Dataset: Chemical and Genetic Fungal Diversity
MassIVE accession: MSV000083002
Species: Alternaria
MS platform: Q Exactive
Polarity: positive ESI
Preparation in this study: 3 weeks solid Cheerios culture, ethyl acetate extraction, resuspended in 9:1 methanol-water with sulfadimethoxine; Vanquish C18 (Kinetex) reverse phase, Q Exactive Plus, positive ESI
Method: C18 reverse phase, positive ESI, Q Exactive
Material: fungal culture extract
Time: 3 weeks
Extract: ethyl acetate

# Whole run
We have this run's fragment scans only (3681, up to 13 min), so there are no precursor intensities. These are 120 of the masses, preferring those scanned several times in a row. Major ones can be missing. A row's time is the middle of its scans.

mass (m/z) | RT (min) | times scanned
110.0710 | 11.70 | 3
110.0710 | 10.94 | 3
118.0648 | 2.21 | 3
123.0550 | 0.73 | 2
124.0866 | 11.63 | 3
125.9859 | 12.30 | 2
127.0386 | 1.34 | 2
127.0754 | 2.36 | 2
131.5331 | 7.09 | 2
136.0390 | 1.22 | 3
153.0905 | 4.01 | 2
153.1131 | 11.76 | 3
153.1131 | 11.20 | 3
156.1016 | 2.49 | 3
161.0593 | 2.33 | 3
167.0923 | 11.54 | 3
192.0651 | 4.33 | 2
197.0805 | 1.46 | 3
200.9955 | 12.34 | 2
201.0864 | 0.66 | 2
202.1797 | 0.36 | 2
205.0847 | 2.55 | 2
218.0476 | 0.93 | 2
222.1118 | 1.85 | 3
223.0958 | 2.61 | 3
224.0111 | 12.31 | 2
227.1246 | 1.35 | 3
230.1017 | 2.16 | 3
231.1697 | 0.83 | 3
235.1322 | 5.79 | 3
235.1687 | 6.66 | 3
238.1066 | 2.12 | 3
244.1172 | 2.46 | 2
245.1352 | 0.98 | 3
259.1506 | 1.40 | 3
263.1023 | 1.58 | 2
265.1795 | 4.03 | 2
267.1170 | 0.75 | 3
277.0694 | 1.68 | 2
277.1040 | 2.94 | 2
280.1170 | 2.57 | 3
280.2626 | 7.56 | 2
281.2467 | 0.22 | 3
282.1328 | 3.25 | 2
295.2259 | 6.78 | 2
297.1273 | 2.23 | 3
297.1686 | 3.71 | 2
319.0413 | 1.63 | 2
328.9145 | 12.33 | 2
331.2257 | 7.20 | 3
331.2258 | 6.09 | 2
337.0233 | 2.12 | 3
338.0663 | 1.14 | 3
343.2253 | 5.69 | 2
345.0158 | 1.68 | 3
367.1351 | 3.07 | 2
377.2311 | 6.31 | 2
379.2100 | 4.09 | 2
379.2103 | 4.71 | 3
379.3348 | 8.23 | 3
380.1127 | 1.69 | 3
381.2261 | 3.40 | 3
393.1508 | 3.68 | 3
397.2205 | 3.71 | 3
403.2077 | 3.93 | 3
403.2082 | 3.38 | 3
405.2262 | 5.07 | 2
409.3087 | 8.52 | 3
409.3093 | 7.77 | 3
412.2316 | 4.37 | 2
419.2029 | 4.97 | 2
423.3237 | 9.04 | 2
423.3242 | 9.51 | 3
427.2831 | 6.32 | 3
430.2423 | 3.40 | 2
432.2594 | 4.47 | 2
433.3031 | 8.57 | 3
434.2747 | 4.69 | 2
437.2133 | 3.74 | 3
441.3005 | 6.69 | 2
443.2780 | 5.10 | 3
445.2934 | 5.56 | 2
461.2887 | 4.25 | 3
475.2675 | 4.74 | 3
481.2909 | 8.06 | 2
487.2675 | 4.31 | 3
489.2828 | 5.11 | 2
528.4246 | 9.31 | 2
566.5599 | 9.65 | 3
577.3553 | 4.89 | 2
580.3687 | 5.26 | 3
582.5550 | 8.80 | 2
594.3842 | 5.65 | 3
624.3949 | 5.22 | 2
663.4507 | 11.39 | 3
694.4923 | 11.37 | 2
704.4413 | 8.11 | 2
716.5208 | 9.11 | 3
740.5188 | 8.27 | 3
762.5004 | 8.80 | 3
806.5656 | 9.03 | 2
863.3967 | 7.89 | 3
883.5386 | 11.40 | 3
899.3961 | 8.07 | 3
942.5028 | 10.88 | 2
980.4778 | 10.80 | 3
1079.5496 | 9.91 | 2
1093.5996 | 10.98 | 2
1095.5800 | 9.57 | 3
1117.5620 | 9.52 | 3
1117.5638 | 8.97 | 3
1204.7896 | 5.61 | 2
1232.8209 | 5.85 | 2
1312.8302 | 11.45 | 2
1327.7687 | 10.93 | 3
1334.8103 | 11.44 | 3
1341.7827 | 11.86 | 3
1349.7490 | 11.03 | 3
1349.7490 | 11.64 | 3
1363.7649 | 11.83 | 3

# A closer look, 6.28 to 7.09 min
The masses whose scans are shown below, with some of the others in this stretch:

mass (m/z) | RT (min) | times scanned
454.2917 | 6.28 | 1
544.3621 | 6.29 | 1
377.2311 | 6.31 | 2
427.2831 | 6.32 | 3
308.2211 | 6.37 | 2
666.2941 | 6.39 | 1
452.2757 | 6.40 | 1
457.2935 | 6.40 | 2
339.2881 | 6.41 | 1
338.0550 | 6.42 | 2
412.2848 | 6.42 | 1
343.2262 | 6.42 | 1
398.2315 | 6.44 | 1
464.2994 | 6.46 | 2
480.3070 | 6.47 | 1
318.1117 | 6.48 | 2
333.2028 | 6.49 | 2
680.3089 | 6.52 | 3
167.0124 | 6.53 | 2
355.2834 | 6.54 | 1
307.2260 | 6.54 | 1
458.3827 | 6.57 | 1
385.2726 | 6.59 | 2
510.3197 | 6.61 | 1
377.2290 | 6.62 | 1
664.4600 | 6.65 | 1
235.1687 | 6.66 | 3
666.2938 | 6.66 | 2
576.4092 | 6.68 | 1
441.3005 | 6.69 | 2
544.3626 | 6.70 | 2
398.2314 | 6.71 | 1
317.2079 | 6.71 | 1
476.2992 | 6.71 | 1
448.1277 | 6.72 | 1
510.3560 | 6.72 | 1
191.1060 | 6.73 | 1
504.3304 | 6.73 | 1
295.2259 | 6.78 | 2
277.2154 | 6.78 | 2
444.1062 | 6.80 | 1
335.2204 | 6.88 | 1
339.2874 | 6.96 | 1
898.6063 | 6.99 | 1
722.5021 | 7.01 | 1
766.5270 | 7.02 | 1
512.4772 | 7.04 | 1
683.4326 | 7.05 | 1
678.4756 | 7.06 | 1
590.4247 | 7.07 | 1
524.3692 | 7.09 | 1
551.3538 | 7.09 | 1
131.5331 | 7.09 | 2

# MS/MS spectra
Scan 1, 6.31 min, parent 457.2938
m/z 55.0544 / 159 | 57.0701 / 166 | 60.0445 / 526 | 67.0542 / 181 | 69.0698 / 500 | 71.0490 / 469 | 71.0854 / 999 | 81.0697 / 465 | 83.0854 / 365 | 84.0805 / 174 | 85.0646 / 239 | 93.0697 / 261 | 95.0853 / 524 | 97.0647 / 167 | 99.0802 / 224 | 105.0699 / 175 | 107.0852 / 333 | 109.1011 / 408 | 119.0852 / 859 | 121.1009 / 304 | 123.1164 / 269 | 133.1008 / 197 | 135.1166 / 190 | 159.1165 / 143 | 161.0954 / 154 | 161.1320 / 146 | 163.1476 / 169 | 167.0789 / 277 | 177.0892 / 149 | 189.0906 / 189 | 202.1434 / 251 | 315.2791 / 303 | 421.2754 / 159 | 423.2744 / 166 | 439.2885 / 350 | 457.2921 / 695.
Small ions: 163.1476 C12H19+, 161.1320 C12H17+, 159.1165 C12H15+, 135.1166 C10H15+, 133.1008 C10H13+, 123.1164 C9H15+, 121.1009 C9H13+, 119.0852 C9H11+, 109.1011 C8H13+, 107.0852 C8H11+, 105.0699 C8H9+, 99.0802 C6H11O+, 97.0647 C6H9O+, 95.0853 C7H11+, 93.0697 C7H9+, 85.0646 C5H9O+, 84.0805 C5H10N+, 83.0854 C6H11+, 81.0697 C6H9+, 71.0854 C5H11+, 71.0490 C4H7O+, 69.0698 C5H9+, 67.0542 C5H7+, 60.0445 C2H6NO+, 57.0701 C4H9+, 55.0544 C4H7+. Possible markers: 84.0805 (lysine or pipecolate immonium). No formula scored well. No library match.

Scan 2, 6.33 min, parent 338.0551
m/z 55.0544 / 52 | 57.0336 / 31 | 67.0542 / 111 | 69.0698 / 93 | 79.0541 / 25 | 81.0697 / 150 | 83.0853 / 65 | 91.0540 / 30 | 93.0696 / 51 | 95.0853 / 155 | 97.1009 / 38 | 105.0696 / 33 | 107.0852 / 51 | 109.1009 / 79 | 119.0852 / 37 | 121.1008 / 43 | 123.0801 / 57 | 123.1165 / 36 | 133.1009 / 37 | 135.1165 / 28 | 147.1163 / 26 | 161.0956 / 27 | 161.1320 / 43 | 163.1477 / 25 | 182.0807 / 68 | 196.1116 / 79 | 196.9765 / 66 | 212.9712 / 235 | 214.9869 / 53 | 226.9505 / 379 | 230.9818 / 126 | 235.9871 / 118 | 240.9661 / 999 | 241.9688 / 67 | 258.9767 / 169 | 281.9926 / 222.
Reads as inorganic or metal-containing ion.

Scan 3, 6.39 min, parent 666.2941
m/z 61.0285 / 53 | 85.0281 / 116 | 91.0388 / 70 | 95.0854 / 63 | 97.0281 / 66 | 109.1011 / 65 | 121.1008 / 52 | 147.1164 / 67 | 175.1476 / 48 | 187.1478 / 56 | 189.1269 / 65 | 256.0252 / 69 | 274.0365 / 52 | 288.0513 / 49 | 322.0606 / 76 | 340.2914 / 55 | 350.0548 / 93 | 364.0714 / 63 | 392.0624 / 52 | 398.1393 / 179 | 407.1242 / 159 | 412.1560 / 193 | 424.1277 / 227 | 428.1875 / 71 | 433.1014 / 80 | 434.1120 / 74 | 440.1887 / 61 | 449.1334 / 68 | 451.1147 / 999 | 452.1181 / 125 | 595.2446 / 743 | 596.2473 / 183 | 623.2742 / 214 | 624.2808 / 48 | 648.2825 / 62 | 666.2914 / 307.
Small ions: 147.1164 C11H15+, 121.1008 C9H13+, 109.1011 C8H13+, 97.0281 C5H5O2+, 95.0854 C7H11+, 91.0388 C3H7O3+, 85.0281 C4H5O2+, 61.0285 C2H5O2+. No formula scored well. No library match.

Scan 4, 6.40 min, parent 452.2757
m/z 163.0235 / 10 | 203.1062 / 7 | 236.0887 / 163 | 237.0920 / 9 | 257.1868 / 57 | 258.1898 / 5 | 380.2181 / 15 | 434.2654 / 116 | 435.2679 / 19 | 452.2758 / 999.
[M+Na]+ of C26H39NO4; a weak lead is Antibiotic PF 1052, CCC(C)C1C(=O)C(=C(O)C2C3C(C)CC(C)CC3C=CC2C2(C)OC2C)C(=O)N1C or something close to it.
Annotated peaks: 203.1062 = C13H15O2+; 236.0887 = C10H15NNaO4+; 257.1868 = C16H26NaO+; 380.2181 = C22H31NNaO3+ (C4H8O lost); 434.2654 = C26H37NNaO3+ (H2O lost); 452.2758 = precursor

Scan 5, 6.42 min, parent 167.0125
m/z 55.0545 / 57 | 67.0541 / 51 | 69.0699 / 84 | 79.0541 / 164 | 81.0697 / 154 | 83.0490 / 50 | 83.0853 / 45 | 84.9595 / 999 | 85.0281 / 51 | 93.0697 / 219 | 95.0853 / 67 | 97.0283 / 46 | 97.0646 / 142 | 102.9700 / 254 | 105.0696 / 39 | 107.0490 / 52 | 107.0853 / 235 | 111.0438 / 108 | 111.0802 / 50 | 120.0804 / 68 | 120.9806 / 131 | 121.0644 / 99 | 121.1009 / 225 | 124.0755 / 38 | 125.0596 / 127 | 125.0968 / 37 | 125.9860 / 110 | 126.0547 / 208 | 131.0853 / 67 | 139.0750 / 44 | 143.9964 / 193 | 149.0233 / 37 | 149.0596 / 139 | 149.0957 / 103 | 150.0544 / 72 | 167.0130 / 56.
Reads as inorganic or metal-containing ion. This scan alone may not settle the call.

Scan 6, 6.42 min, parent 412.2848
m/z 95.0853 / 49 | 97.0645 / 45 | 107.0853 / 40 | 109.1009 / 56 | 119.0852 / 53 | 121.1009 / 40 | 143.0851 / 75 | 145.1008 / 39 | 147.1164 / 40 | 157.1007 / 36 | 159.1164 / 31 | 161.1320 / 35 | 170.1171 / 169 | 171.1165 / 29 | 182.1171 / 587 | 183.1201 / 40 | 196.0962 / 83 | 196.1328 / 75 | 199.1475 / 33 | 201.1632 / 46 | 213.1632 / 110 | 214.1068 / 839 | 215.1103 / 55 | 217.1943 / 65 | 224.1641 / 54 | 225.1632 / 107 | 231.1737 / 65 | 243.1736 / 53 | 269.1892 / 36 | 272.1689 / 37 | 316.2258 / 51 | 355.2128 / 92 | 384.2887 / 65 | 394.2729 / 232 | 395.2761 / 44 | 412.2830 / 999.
Composition C26H38NO3+; not identified further. Class: Prenol lipids.
Annotated peaks: 95.0853 = C7H11+; 97.0645 = C6H9O+; 107.0853 = C8H11+; 109.1009 = C8H13+; 119.0852 = C9H11+; 121.1009 = C9H13+; 143.0851 = C11H11+; 145.1008 = C11H13+; 147.1164 = C11H15+; 157.1007 = C12H13+; 161.1320 = C12H17+; 170.1171 = C9H16NO2+; 182.1171 = C10H16NO2+; 196.0962 = C10H14NO3+; 196.1328 = C11H18NO2+; 201.1632 = C15H21+; 213.1632 = C16H21+; 217.1943 = C16H25+; 224.1641 = C13H22NO2+; 225.1632 = C17H21+; 231.1737 = C16H23O+; 243.1736 = C17H23O+; 269.1892 = C19H25O+; 316.2258 = C20H30NO2+ (C6H8O lost); 355.2128 = C22H29NO3+•; 384.2887 = C25H38NO2+ (CO lost); 394.2729 = C26H36NO2+ (H2O lost); 412.2830 = precursor

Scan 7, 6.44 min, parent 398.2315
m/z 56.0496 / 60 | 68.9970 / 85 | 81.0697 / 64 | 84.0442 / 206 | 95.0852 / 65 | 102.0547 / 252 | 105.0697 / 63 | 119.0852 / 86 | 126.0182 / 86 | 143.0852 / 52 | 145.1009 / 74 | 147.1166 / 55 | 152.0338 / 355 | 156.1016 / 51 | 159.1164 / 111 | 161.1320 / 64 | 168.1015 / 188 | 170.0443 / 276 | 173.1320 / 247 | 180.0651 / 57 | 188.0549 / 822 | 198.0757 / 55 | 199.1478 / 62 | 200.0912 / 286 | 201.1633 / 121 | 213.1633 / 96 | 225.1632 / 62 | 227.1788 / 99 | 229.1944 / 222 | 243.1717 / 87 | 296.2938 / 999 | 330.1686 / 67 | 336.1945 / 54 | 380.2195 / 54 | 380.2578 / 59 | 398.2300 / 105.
Ion C24H32NO4+, likely [M+H]+ of C24H31NO4; structure open. Class: Pyrrolines.
Annotated peaks: 56.0496 = C3H6N+; 68.9970 = C3HO2+; 81.0697 = C6H9+; 84.0442 = C4H6NO+; 95.0852 = C7H11+; 102.0547 = C4H8NO2+; 105.0697 = C8H9+; 119.0852 = C9H11+; 126.0182 = C5H4NO3+; 143.0852 = C11H11+; 145.1009 = C11H13+; 147.1166 = C11H15+; 152.0338 = C7H6NO3+; 156.1016 = C8H14NO2+; 159.1164 = C12H15+; 161.1320 = C12H17+; 168.1015 = C9H14NO2+; 170.0443 = C7H8NO4+; 173.1320 = C13H17+; 180.0651 = C9H10NO3+; 198.0757 = C9H12NO4+; 199.1478 = C15H19+; 200.0912 = C9H14NO4+; 201.1633 = C15H21+; 213.1633 = C16H21+; 225.1632 = C17H21+; 227.1788 = C17H23+; 229.1944 = C17H25+; 330.1686 = C19H24NO4+ (C5H8 lost); 336.1945 = C22H26NO2+ (C2H6O2 lost); 398.2300 = precursor
Possible structures for C24H31NO4 [M+H]+ (probability): 15% Altercrasin E, CC=CC1C=C2C=CC3CC(C)CCC3C2(C)C(=O)C12C(=O)NC(C(C)O)C2=O; 10% CC=CC=CC1C=CC2CC(C)C=CC2C1(C)C(O)=C1C(=O)NC(C(C)O)C1=O (in silico); 75% other

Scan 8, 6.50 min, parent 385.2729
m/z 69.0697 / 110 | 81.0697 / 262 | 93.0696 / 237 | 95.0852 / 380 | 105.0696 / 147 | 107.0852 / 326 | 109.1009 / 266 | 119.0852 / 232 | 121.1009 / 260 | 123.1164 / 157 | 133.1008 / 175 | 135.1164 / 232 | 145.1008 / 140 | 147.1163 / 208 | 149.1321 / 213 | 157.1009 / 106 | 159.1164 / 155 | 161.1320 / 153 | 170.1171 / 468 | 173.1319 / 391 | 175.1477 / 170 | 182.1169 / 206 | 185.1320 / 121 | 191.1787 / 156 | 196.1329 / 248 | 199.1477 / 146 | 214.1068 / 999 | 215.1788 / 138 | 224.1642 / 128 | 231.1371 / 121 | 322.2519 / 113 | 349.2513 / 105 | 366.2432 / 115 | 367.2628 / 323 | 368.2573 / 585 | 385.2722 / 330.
Composition C25H37O3+; not identified further.
Annotated peaks: 69.0697 = C5H9+; 81.0697 = C6H9+; 93.0696 = C7H9+; 95.0852 = C7H11+; 105.0696 = C8H9+; 107.0852 = C8H11+; 109.1009 = C8H13+; 119.0852 = C9H11+; 121.1009 = C9H13+; 123.1164 = C9H15+; 133.1008 = C10H13+; 135.1164 = C10H15+; 145.1008 = C11H13+; 147.1163 = C11H15+; 149.1321 = C11H17+; 157.1009 = C12H13+; 159.1164 = C12H15+; 161.1320 = C12H17+; 173.1319 = C13H17+; 175.1477 = C13H19+; 185.1320 = C14H17+; 191.1787 = C14H23+; 199.1477 = C15H19+; 215.1788 = C16H23+; 231.1371 = C15H19O2+; 349.2513 = C25H33O+ (2 H2O lost); 367.2628 = C25H35O2+ (H2O lost); 385.2722 = precursor

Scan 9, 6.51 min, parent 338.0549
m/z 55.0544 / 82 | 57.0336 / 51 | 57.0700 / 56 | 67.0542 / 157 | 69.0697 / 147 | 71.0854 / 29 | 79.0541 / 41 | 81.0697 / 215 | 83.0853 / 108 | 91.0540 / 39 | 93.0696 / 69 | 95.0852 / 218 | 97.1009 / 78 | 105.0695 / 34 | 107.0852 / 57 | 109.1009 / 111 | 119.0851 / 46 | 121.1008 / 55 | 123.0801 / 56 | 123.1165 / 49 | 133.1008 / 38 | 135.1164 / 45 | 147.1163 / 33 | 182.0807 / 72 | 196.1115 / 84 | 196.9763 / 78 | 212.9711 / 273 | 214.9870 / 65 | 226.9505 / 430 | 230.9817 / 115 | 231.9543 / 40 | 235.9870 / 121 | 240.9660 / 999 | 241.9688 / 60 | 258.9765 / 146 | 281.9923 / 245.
Reads as inorganic or metal-containing ion.

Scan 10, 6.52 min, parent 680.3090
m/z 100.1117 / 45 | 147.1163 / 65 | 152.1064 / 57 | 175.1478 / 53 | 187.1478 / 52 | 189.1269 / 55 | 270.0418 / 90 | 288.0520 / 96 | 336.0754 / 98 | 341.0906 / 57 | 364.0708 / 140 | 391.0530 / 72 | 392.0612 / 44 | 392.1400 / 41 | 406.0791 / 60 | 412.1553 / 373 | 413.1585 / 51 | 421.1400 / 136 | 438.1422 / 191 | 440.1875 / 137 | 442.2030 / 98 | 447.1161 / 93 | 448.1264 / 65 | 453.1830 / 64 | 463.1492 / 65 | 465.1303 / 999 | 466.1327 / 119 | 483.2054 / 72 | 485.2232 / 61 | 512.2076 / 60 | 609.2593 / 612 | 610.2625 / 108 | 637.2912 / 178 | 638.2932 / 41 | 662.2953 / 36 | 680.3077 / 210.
Small ions: 152.1064 C9H14NO+, 147.1163 C11H15+. Formula candidates: C34H50NO11S+ 0.09. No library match.

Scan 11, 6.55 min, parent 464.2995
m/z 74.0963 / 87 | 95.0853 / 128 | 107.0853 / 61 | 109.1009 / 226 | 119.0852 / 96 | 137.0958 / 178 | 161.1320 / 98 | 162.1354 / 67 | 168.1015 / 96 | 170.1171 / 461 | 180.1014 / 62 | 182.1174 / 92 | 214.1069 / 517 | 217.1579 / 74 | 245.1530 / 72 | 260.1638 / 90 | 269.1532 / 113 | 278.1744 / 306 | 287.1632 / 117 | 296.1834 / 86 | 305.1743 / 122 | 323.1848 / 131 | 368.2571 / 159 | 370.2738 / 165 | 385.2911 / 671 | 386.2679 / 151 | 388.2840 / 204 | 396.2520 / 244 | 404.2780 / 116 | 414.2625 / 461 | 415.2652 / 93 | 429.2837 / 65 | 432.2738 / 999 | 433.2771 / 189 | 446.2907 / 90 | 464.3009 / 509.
Ion C26H42NO6+, likely [M+H]+ of C26H41NO6; structure open.
Annotated peaks: 74.0963 = C4H12N+; 95.0853 = C7H11+; 107.0853 = C8H11+; 109.1009 = C8H13+; 119.0852 = C9H11+; 137.0958 = C9H13O+; 161.1320 = C12H17+; 168.1015 = C9H14NO2+; 170.1171 = C9H16NO2+; 180.1014 = C10H14NO2+; 182.1174 = C10H16NO2+; 214.1069 = C10H16NO4+; 217.1579 = C15H21O+; 245.1530 = C16H21O2+; 260.1638 = C16H22NO2+; 278.1744 = C16H24NO3+; 287.1632 = C18H23O3+; 305.1743 = C18H25O4+; 323.1848 = C18H27O5+; 368.2571 = C24H34NO2+; 370.2738 = C24H36NO2+ (C2H6O4 lost); 386.2679 = C24H36NO3+ (C2H6O3 lost); 388.2840 = C24H38NO3+ (C2H4O3 lost); 396.2520 = C25H34NO3+; 404.2780 = C24H38NO4+ (C2H4O2 lost); 414.2625 = C25H36NO4+; 432.2738 = C25H38NO5+ (CH4O lost); 464.3009 = precursor

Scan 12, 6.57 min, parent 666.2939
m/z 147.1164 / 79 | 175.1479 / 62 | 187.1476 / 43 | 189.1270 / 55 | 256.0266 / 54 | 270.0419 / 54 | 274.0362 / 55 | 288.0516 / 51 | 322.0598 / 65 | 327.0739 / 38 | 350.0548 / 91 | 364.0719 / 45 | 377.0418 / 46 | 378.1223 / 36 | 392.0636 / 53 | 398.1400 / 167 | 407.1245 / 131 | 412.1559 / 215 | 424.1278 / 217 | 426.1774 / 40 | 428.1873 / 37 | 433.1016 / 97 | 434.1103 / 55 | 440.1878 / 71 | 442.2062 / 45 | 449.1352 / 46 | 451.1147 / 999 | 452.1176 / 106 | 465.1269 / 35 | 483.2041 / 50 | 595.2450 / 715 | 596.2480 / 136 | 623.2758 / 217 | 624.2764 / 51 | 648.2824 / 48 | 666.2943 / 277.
Small ions: 147.1164 C11H15+. No formula scored well. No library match.

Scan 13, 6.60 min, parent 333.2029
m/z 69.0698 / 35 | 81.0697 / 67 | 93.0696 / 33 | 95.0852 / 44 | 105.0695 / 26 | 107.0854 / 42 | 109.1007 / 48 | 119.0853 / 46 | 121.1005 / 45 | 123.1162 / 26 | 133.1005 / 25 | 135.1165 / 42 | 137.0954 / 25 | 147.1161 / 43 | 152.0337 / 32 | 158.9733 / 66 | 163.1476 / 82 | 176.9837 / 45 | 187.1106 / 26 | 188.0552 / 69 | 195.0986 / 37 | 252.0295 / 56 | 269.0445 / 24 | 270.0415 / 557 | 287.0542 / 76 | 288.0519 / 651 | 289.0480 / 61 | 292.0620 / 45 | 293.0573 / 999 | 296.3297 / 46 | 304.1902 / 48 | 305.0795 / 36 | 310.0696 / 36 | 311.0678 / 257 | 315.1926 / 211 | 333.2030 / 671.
Tentative composition C18H30NaO4+. Much of the strong signal is not assigned to this ion.

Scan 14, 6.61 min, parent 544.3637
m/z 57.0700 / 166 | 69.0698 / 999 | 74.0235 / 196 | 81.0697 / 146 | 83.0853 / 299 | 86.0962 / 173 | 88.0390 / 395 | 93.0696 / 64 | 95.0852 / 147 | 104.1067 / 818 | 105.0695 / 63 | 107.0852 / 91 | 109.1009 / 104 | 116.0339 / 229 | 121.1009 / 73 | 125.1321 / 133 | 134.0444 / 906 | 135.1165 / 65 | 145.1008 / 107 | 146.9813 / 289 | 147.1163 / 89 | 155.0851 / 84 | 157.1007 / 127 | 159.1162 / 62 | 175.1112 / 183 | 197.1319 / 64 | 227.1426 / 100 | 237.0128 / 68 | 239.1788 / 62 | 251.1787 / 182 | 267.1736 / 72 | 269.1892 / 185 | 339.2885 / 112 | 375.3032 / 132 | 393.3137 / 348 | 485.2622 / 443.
Small ions: 159.1162 C12H15+, 157.1007 C12H13+, 155.0851 C12H11+, 147.1163 C11H15+, 145.1008 C11H13+, 135.1165 C10H15+, 125.1321 C9H17+, 121.1009 C9H13+, 116.0339 C4H6NO3+, 109.1009 C8H13+, 107.0852 C8H11+, 105.0695 C8H9+, 104.1067 C5H14NO+, 95.0852 C7H11+, 93.0696 C7H9+, 88.0390 C3H6NO2+, 86.0962 C5H12N+, 83.0853 C6H11+, 81.0697 C6H9+, 74.0235 C2H4NO2+, 69.0698 C5H9+, 57.0700 C4H9+. Possible markers: 104.1067 (choline), 86.0962 (leucine or isoleucine immonium). Formula candidates: C29H54NO6S+ 0.10. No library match.

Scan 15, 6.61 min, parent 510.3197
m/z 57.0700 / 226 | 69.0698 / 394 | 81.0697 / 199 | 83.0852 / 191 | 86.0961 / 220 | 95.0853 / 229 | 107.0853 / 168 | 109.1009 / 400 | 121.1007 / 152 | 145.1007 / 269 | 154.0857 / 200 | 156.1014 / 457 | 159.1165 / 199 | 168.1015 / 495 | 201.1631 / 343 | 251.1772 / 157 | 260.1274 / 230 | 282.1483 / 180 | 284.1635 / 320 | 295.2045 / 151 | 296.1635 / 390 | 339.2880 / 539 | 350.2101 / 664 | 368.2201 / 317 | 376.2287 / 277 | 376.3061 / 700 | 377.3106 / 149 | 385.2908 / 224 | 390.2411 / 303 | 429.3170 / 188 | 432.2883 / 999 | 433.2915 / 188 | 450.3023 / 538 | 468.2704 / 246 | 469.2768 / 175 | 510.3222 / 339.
Tentative composition C31H44NO5+.
Annotated peaks: 57.0700 = C4H9+; 69.0698 = C5H9+; 81.0697 = C6H9+; 83.0852 = C6H11+; 86.0961 = C5H12N+; 95.0853 = C7H11+; 107.0853 = C8H11+; 109.1009 = C8H13+; 121.1007 = C9H13+; 145.1007 = C11H13+; 154.0857 = C8H12NO2+; 156.1014 = C8H14NO2+; 159.1165 = C12H15+; 168.1015 = C9H14NO2+; 201.1631 = C15H21+; 260.1274 = C15H18NO3+; 282.1483 = C18H20NO2+; 284.1635 = C18H22NO2+; 295.2045 = C21H27O+; 296.1635 = C19H22NO2+; 339.2880 = C21H39O3+; 350.2101 = C23H28NO2+; 368.2201 = C23H30NO3+; 390.2411 = C26H32NO2+; 432.2883 = C29H38NO2+ (C2H6O3 lost); 510.3222 = precursor

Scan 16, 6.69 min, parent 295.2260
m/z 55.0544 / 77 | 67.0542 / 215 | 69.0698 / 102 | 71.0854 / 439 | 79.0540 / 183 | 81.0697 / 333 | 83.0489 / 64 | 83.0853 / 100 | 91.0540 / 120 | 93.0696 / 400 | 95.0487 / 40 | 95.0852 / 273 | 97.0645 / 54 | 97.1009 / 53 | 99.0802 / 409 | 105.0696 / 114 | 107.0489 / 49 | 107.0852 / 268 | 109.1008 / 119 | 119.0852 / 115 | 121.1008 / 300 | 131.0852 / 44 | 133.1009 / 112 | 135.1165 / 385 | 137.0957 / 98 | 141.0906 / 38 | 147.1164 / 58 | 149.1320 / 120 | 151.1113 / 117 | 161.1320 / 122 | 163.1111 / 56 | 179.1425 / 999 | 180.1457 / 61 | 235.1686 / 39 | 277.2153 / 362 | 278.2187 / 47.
Tentatively the lipid FA 18:3;O (C18H30O3, [M+H]+).
Annotated peaks: 55.0544 = C4H7+; 67.0542 = C5H7+; 69.0698 = C5H9+; 71.0854 = C5H11+; 79.0540 = C6H7+; 81.0697 = C6H9+; 83.0489 = C5H7O+; 83.0853 = C6H11+; 91.0540 = C7H7+; 93.0696 = C7H9+; 95.0852 = C7H11+; 97.0645 = C6H9O+; 97.1009 = C7H13+; 99.0802 = C6H11O+; 105.0696 = C8H9+; 107.0489 = C7H7O+; 107.0852 = C8H11+; 109.1008 = C8H13+; 119.0852 = C9H11+; 121.1008 = C9H13+; 131.0852 = C10H11+; 133.1009 = C10H13+; 135.1165 = C10H15+; 137.0957 = C9H13O+; 147.1164 = C11H15+; 149.1320 = C11H17+; 151.1113 = C10H15O+; 161.1320 = C12H17+; 163.1111 = C11H15O+; 179.1425 = C12H19O+; 277.2153 = C18H29O2+ (H2O lost)

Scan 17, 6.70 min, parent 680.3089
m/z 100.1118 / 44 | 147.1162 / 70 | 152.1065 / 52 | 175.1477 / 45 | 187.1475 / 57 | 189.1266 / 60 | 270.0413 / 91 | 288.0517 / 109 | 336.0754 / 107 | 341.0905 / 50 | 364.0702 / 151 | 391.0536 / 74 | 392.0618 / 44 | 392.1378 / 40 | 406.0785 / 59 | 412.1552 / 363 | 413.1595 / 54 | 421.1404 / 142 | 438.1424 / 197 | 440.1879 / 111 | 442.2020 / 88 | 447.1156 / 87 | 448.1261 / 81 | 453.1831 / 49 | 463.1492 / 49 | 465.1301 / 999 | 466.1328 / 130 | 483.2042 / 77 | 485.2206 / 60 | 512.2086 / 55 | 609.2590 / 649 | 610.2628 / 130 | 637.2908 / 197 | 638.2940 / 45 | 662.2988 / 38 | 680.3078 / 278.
Small ions: 152.1065 C9H14NO+, 147.1162 C11H15+. No formula scored well. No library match.

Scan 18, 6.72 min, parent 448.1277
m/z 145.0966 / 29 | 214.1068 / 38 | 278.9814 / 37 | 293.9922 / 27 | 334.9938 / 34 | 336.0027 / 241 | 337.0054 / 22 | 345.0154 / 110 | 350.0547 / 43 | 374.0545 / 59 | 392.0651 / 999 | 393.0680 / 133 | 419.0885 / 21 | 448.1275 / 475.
Reads as metal adduct ion.

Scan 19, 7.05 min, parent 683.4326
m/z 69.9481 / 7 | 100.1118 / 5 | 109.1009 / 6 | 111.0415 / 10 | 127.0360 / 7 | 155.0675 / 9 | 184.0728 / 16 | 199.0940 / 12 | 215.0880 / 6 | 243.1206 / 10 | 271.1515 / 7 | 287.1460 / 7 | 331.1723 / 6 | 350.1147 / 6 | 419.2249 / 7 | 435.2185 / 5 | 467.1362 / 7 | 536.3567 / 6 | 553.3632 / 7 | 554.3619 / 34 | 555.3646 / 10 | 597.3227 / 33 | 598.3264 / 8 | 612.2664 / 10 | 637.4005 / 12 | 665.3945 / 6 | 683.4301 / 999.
Small ions: 109.1009 C8H13+, 100.1118 C6H14N+. No formula scored well. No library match.

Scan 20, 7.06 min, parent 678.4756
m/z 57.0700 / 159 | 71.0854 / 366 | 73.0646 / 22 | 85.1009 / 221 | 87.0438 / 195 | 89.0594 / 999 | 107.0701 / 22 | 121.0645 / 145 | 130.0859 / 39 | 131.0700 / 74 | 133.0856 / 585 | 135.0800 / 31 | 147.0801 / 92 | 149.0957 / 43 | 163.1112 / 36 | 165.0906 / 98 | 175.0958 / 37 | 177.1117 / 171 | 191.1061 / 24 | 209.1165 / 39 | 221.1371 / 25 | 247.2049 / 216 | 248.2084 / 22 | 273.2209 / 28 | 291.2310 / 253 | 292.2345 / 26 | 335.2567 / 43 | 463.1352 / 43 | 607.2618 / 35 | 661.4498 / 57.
[M+NH4]+ of C35H64O11; a weak lead is CCCCCCCCCc1ccc(OCCOCCOCCOCCOCCOCCOCCOCCOCCOCCO)cc1 or something close to it.
Annotated peaks: 57.0700 = C4H9+; 71.0854 = C5H11+; 85.1009 = C6H13+; 87.0438 = C4H7O2+; 89.0594 = C4H9O2+; 121.0645 = C8H9O+; 131.0700 = C6H11O3+; 133.0856 = C6H13O3+; 147.0801 = C10H11O+; 149.0957 = C10H13O+; 165.0906 = C10H13O2+; 177.1117 = C8H17O4+; 247.2049 = C17H27O+; 291.2310 = C19H31O2+; 335.2567 = C21H35O3+; 661.4498 = C35H65O11+ (NH3 lost)
Possible structures for C35H64O11 [M+NH4]+ (probability): 18% CCCCCCCCCc1ccc(OCCOCCOCCOCCOCCOCCOCCOCCOCCOCCO)cc1; 14% CCCCCCC(C)(C)c1ccc(OCCOCCOCCOCCOCCOCCOCCOCCOCCOCCO)cc1; 6% CC(C)CC(C)CC(C)c1ccc(OCCOCCOCCOCCOCCOCCOCCOCCOCCOCCO)cc1; 62% other

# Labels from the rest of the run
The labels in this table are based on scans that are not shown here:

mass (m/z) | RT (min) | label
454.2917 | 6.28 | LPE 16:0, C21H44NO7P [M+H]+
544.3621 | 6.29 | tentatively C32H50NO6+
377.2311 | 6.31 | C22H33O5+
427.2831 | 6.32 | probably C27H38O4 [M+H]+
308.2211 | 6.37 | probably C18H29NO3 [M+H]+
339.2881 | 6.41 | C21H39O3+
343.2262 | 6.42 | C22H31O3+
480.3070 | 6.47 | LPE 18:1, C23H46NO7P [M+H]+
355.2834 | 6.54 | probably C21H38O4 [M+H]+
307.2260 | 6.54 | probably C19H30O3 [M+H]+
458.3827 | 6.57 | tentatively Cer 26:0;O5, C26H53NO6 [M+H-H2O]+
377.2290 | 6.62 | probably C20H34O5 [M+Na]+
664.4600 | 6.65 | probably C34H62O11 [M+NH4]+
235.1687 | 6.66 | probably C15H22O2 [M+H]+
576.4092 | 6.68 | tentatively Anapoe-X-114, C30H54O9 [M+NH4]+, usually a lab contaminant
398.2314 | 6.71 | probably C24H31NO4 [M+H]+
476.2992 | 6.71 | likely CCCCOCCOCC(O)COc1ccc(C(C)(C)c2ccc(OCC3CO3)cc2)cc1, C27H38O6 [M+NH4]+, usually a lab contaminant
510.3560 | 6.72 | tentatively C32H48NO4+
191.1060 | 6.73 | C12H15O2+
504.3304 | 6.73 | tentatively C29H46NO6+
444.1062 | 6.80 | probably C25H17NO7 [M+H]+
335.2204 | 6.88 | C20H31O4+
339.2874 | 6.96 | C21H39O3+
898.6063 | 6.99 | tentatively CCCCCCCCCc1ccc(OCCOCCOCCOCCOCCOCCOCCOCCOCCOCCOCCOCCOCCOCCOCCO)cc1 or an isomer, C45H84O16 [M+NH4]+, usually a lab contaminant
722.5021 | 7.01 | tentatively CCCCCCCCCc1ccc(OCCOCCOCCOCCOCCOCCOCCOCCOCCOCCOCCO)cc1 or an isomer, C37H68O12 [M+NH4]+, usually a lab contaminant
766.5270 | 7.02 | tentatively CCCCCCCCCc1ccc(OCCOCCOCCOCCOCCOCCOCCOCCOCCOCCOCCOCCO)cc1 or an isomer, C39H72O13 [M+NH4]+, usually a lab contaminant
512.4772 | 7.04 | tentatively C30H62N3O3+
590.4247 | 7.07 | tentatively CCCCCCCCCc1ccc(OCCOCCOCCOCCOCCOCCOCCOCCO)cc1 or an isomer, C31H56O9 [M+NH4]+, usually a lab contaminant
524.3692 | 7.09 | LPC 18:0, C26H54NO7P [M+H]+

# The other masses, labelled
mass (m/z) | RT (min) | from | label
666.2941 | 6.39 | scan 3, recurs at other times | unlabelled (perhaps background, or a peak's tail)
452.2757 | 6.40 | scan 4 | tentatively Antibiotic PF 1052 or an isomer, C26H39NO4 [M+Na]+
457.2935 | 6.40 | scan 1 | unlabelled
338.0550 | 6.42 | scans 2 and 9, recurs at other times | probably an inorganic or metal-containing ion (perhaps background, or a peak's tail)
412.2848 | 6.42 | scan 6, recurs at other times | C26H38NO3+ (perhaps background, or a peak's tail)
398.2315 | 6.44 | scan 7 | probably C24H31NO4 [M+H]+
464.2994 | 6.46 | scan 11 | probably C26H41NO6 [M+H]+
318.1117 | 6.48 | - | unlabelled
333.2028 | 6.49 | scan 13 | tentatively C18H30NaO4+ (the spectrum may be mixed)
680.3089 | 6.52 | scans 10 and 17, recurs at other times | unlabelled (perhaps background, or a peak's tail)
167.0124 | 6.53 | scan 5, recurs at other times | probably an inorganic or metal-containing ion (perhaps background, or a peak's tail)
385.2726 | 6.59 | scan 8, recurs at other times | C25H37O3+ (perhaps background, or a peak's tail)
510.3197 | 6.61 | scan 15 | tentatively C31H44NO5+
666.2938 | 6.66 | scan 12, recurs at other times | unlabelled (perhaps background, or a peak's tail)
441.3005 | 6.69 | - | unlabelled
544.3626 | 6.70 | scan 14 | unlabelled
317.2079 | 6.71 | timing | probably [M+Na]+ of the molecule that gives 295.2259 (tentatively FA 18:3;O)
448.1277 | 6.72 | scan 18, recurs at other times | probably a metal adduct ion (perhaps background, or a peak's tail)
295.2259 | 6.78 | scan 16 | tentatively FA 18:3;O, C18H30O3 [M+H]+
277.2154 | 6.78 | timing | probably [M+H-H2O]+ of the molecule that gives 295.2259 (tentatively FA 18:3;O)
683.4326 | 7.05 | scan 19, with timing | probably [M+Na]+ of the molecule that gives 678.4756 (C35H64O11), usually a lab contaminant
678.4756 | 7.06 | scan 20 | tentatively CCCCCCCCCc1ccc(OCCOCCOCCOCCOCCOCCOCCOCCOCCOCCO)cc1 or an isomer, C35H64O11 [M+NH4]+, usually a lab contaminant
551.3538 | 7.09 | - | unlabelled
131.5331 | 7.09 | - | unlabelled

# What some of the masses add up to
- At 6.78 min, 3 masses probably come from one molecule, tentatively FA 18:3;O (C18H30O3): 295.2259 [M+H]+, 317.2079 [M+Na]+ and 277.2154 [M+H-H2O]+.
- At 7.06 min, 2 masses probably come from one molecule, tentatively CCCCCCCCCc1ccc(OCCOCCOCCOCCOCCOCCOCCOCCOCCOCCO)cc1 or an isomer (C35H64O11), usually a lab contaminant: 678.4756 [M+NH4]+ and 683.4326 [M+Na]+.